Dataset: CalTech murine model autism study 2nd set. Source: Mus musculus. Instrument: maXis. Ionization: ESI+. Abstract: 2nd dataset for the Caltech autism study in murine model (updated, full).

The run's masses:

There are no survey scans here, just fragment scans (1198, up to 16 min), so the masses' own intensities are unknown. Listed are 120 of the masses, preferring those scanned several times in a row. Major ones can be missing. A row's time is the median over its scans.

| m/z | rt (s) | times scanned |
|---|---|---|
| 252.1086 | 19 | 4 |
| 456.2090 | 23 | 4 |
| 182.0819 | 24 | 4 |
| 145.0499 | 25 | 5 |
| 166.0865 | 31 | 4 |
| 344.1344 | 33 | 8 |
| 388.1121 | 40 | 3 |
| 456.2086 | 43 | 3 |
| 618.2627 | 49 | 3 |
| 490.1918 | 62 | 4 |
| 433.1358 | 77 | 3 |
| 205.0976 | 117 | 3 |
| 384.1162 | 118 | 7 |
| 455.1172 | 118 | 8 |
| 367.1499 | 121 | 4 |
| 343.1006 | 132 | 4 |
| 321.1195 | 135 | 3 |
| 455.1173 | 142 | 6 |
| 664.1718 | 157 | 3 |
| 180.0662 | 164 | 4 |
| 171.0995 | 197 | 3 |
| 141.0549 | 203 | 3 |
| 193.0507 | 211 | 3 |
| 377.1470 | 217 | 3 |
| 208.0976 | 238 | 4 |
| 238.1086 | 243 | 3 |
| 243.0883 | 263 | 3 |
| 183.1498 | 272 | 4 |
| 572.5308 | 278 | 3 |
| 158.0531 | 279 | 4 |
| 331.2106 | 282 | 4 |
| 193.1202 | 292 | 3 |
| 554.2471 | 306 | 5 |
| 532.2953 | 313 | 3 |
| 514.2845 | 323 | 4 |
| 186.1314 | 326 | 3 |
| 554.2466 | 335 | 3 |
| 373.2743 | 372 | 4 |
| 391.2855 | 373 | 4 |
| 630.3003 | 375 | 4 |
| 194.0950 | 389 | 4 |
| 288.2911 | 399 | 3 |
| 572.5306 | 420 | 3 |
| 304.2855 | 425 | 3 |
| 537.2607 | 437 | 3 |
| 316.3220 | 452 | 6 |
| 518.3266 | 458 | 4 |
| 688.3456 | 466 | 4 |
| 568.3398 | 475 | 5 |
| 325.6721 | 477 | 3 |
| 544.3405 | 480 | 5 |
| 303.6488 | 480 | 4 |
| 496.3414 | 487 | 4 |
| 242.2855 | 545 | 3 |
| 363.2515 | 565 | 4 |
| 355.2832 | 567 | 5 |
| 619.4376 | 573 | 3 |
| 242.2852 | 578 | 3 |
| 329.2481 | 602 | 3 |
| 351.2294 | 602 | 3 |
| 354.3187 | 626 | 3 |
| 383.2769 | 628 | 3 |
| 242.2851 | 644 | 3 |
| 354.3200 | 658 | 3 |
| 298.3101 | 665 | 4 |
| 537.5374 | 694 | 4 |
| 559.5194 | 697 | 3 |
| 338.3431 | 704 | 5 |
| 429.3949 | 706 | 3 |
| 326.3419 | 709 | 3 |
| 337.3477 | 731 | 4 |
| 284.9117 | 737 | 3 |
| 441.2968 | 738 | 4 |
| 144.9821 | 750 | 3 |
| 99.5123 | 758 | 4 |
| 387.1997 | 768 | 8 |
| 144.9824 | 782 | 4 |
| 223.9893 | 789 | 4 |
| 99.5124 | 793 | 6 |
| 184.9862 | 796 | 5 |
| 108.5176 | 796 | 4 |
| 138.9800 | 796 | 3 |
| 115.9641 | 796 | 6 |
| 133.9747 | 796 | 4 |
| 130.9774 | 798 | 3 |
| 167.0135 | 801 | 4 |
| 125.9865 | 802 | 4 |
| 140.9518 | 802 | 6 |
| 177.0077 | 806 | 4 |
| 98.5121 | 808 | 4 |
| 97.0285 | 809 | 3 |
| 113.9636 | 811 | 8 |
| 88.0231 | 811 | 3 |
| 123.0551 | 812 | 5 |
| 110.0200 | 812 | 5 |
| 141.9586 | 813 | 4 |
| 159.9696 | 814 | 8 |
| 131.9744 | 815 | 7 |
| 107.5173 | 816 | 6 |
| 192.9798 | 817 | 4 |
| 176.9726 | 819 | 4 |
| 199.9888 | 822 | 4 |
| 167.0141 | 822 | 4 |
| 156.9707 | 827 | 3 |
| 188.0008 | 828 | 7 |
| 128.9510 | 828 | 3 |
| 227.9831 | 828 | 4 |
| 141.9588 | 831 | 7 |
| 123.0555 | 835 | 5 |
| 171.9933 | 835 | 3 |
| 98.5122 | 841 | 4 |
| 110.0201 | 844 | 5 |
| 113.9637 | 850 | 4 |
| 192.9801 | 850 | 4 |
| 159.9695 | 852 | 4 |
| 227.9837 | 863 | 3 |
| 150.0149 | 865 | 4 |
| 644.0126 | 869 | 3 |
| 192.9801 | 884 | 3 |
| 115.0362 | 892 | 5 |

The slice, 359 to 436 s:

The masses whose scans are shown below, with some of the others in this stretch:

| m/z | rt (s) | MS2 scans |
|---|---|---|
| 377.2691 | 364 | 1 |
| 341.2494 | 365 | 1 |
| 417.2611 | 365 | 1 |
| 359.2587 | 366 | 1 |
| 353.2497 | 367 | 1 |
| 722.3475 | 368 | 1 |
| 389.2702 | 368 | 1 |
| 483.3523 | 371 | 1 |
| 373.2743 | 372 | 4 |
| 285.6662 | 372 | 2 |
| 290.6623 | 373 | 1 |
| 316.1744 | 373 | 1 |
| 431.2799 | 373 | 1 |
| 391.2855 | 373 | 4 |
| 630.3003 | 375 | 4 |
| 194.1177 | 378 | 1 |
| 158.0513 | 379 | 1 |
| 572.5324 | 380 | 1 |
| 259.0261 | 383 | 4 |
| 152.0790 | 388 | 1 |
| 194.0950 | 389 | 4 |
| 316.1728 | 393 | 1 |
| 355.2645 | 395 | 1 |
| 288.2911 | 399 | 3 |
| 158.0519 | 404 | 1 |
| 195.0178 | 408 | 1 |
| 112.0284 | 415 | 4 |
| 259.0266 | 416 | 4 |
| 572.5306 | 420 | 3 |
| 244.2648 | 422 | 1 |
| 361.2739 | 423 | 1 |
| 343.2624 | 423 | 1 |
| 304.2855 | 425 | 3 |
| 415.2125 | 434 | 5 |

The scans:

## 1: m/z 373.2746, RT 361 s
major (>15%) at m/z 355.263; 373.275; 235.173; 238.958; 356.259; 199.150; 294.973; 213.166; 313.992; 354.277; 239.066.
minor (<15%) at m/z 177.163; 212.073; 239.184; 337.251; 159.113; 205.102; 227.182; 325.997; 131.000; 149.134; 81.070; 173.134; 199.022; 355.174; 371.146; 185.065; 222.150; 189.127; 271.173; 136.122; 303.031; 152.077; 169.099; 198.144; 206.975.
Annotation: Ion formula probably C24H37O3+. Some main peaks are unassigned, so the spectrum may be mixed.

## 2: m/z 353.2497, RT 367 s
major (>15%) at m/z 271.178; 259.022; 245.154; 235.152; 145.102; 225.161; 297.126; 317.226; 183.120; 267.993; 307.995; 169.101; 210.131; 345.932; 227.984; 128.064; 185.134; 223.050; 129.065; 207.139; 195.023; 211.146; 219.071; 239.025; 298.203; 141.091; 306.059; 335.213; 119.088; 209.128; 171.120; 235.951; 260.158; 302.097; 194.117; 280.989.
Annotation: Low-mass fragments fit 169.101 C13H13+, 145.102 C11H13+.

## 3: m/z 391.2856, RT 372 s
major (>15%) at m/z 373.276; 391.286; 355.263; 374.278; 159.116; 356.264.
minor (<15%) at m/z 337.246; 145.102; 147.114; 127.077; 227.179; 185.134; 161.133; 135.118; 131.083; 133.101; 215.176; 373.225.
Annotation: The ion is C24H39O4+. Likely class: Steroids and steroid derivatives.
Fragment ions: 127.077 C7H11O2+ | 133.101 C10H13+ | 135.118 C10H15+ | 145.102 C11H13+ | 159.116 C12H15+ | 161.133 C12H17+ | 185.134 C14H17+ | 227.179 C17H23+ | 355.263 C24H35O2+ (loss of 2 H2O) | 373.276 C24H37O3+ (loss of H2O) | 391.286 C24H39O4+ (precursor)
Structure candidates, most likely first: 3beta-Hydroxy-11-oxo-5beta-cholan-24-oic Acid, CC(CCC(=O)O)C1CCC2C3CCC4CC(O)CCC4(C)C3C(=O)CC12C as [M+H]+: 6% | cholic acid, CC(CCC(=O)O)C1CCC2C3C(O)CC4CC(O)CCC4(C)C3CC(O)C12C as [M+H-H2O]+: 4% | 3a,7k-chenodeoxy-cholic-acid, CC(CCC(=O)O)C1CCC2C3C(=O)CC4CC(O)CCC4(C)C3CCC12C as [M+H]+: 4% | not listed: 86%

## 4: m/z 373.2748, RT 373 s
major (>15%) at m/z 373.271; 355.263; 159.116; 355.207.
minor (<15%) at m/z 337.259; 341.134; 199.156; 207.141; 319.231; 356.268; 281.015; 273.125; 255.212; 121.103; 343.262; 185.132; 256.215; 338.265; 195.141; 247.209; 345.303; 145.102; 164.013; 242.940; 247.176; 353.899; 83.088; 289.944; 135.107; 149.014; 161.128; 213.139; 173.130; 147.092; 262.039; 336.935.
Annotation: The ion is C24H37O3+.

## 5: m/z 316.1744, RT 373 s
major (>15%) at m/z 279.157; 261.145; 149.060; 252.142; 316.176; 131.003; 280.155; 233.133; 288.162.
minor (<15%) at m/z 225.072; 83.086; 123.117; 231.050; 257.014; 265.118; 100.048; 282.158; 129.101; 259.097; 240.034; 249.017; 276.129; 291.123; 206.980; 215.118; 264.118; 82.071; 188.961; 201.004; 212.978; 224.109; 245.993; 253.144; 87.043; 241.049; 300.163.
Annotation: Low-mass fragments fit 123.117 C9H15+, 87.043 C4H7O2+, 83.086 C6H11+.

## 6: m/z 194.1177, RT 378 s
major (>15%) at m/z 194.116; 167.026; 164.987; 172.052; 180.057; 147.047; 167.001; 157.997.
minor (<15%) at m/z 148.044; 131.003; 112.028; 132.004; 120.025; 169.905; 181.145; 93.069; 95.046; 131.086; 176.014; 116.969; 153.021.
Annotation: The ion is C11H16NO2+. Some main peaks are unassigned, so the spectrum may be mixed.

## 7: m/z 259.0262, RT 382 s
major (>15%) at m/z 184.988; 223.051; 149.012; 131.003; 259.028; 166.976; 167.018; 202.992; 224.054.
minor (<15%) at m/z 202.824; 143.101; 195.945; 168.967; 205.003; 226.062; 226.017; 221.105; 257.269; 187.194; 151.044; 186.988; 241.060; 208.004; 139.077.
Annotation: Likely metal adduct ion.

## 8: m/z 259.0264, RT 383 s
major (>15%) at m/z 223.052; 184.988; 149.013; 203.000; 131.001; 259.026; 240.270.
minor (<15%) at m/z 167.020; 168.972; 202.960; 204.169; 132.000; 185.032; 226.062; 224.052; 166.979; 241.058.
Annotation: Likely metal adduct ion.

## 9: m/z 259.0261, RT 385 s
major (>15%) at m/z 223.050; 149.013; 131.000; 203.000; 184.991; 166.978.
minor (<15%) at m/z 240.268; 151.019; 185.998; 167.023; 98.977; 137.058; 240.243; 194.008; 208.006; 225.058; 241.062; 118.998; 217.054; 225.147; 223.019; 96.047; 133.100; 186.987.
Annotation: Likely metal adduct ion.

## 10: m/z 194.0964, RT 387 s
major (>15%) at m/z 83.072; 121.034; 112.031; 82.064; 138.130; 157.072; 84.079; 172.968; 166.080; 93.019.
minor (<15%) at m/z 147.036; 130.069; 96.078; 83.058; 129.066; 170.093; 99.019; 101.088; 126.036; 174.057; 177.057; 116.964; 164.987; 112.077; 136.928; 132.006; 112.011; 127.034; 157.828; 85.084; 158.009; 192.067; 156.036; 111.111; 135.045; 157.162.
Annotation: No annotation.

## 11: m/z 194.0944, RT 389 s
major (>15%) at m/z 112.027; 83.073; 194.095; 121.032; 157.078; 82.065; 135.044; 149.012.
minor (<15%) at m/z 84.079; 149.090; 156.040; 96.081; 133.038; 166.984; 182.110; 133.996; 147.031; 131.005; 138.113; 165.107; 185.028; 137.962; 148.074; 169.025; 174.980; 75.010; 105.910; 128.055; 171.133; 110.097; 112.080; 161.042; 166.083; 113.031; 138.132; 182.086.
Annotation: Low-mass fragments fit 110.097 C7H12N+, 96.081 C6H10N+.

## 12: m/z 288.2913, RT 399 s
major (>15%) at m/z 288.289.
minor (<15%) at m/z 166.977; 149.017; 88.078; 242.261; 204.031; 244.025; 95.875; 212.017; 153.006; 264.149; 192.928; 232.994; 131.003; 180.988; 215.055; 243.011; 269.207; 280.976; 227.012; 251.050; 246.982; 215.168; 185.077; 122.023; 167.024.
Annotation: Ion formula probably C17H38NO2+. This scan alone may not settle the call.

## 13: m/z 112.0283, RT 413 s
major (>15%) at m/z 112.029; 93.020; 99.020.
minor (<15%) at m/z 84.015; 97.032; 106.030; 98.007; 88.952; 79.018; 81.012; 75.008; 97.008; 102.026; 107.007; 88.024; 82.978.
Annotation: No annotation.

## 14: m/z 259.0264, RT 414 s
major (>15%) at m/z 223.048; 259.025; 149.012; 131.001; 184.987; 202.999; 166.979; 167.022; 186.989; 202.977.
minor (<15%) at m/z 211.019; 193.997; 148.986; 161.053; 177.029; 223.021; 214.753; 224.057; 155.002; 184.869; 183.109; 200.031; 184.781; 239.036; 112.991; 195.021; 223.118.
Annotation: Likely metal adduct ion.

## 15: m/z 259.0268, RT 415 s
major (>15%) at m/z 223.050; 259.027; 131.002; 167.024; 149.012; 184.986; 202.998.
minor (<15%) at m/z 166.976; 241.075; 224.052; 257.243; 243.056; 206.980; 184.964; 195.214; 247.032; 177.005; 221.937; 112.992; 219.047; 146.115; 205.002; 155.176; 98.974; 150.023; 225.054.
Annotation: Likely iron adduct ion: FeC9H15O5+.

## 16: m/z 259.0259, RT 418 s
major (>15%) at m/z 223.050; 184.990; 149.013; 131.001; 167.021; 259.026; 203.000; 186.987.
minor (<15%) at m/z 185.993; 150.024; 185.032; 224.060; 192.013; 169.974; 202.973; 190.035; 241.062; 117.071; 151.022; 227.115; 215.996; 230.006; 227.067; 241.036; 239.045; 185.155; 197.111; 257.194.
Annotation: Likely iron adduct ion: FeC9H15O5+.

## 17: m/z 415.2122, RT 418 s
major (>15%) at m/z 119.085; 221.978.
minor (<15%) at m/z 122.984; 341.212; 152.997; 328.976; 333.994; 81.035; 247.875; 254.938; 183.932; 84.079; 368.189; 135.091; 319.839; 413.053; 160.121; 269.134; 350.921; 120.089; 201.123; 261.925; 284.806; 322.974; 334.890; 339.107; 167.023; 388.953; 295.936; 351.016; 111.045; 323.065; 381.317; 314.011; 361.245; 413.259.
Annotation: Ion formula probably C24H31O6+.
Fragment ions: 81.035 C5H5O+ | 111.045 C6H7O2+ | 119.085 C9H11+ | 269.134 C21H17+ | 341.212 C22H29O3+ (loss of C2H2O3)
Structure candidates, most likely first: Schizandrin, COc1cc2c(c(OC)c1OC)-c1c(cc(OC)c(OC)c1OC)CC(C)(O)C(C)C2 as [M+H-H2O]+: 26% | Dimethyldibenzylidene sorbitol, Cc1ccc(C2OC3COC(c4ccc(C)c(C)c4)OC3C(C(O)CO)O2)cc1C as [M+H]+: 4% | not listed: 70%

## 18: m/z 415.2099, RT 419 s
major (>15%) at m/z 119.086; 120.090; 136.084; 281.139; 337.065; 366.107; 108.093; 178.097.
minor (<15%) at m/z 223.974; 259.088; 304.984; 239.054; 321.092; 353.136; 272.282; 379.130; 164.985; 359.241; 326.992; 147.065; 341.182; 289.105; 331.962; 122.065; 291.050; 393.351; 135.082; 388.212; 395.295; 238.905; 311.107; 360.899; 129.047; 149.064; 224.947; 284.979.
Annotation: Ion formula probably C22H32NaO6+.

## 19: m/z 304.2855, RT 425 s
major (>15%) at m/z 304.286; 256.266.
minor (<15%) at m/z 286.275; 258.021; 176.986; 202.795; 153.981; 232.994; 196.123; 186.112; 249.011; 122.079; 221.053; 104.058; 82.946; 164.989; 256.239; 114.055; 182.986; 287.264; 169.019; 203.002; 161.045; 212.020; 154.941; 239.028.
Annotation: Ion formula probably C17H38NO3+.

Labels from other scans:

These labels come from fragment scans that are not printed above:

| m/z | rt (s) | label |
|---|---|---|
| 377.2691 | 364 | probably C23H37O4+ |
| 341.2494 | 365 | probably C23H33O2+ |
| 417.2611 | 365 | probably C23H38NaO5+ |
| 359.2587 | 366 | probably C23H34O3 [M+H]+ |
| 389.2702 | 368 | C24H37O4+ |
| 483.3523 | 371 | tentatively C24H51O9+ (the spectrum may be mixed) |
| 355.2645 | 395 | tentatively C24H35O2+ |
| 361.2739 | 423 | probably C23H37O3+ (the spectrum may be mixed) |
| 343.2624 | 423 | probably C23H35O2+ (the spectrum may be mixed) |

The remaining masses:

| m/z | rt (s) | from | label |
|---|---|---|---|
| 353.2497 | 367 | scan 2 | unassigned |
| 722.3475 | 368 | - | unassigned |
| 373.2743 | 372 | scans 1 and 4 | tentatively C24H37O3+ (the spectrum may be mixed) |
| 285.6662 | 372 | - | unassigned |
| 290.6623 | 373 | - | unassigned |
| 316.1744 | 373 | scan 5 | unassigned |
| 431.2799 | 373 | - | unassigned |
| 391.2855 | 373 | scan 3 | C24H39O4+ |
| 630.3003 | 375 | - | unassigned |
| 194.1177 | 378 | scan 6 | probably C11H16NO2+ (the spectrum may be mixed) |
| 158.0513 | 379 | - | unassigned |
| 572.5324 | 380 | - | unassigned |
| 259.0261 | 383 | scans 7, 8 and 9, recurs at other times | probably a metal adduct ion (perhaps background, or a peak's tail) |
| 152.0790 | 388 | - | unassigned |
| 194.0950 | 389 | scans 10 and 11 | unassigned |
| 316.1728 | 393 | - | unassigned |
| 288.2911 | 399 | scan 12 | tentatively C17H38NO2+ |
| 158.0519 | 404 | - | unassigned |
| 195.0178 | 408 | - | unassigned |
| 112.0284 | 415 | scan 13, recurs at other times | unassigned (perhaps background, or a peak's tail) |
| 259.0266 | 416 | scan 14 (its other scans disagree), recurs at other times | probably a metal adduct ion (perhaps background, or a peak's tail) |
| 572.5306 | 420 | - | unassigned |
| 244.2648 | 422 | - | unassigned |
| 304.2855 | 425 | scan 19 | tentatively C17H38NO3+ |
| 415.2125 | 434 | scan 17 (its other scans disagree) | tentatively C24H31O6+ |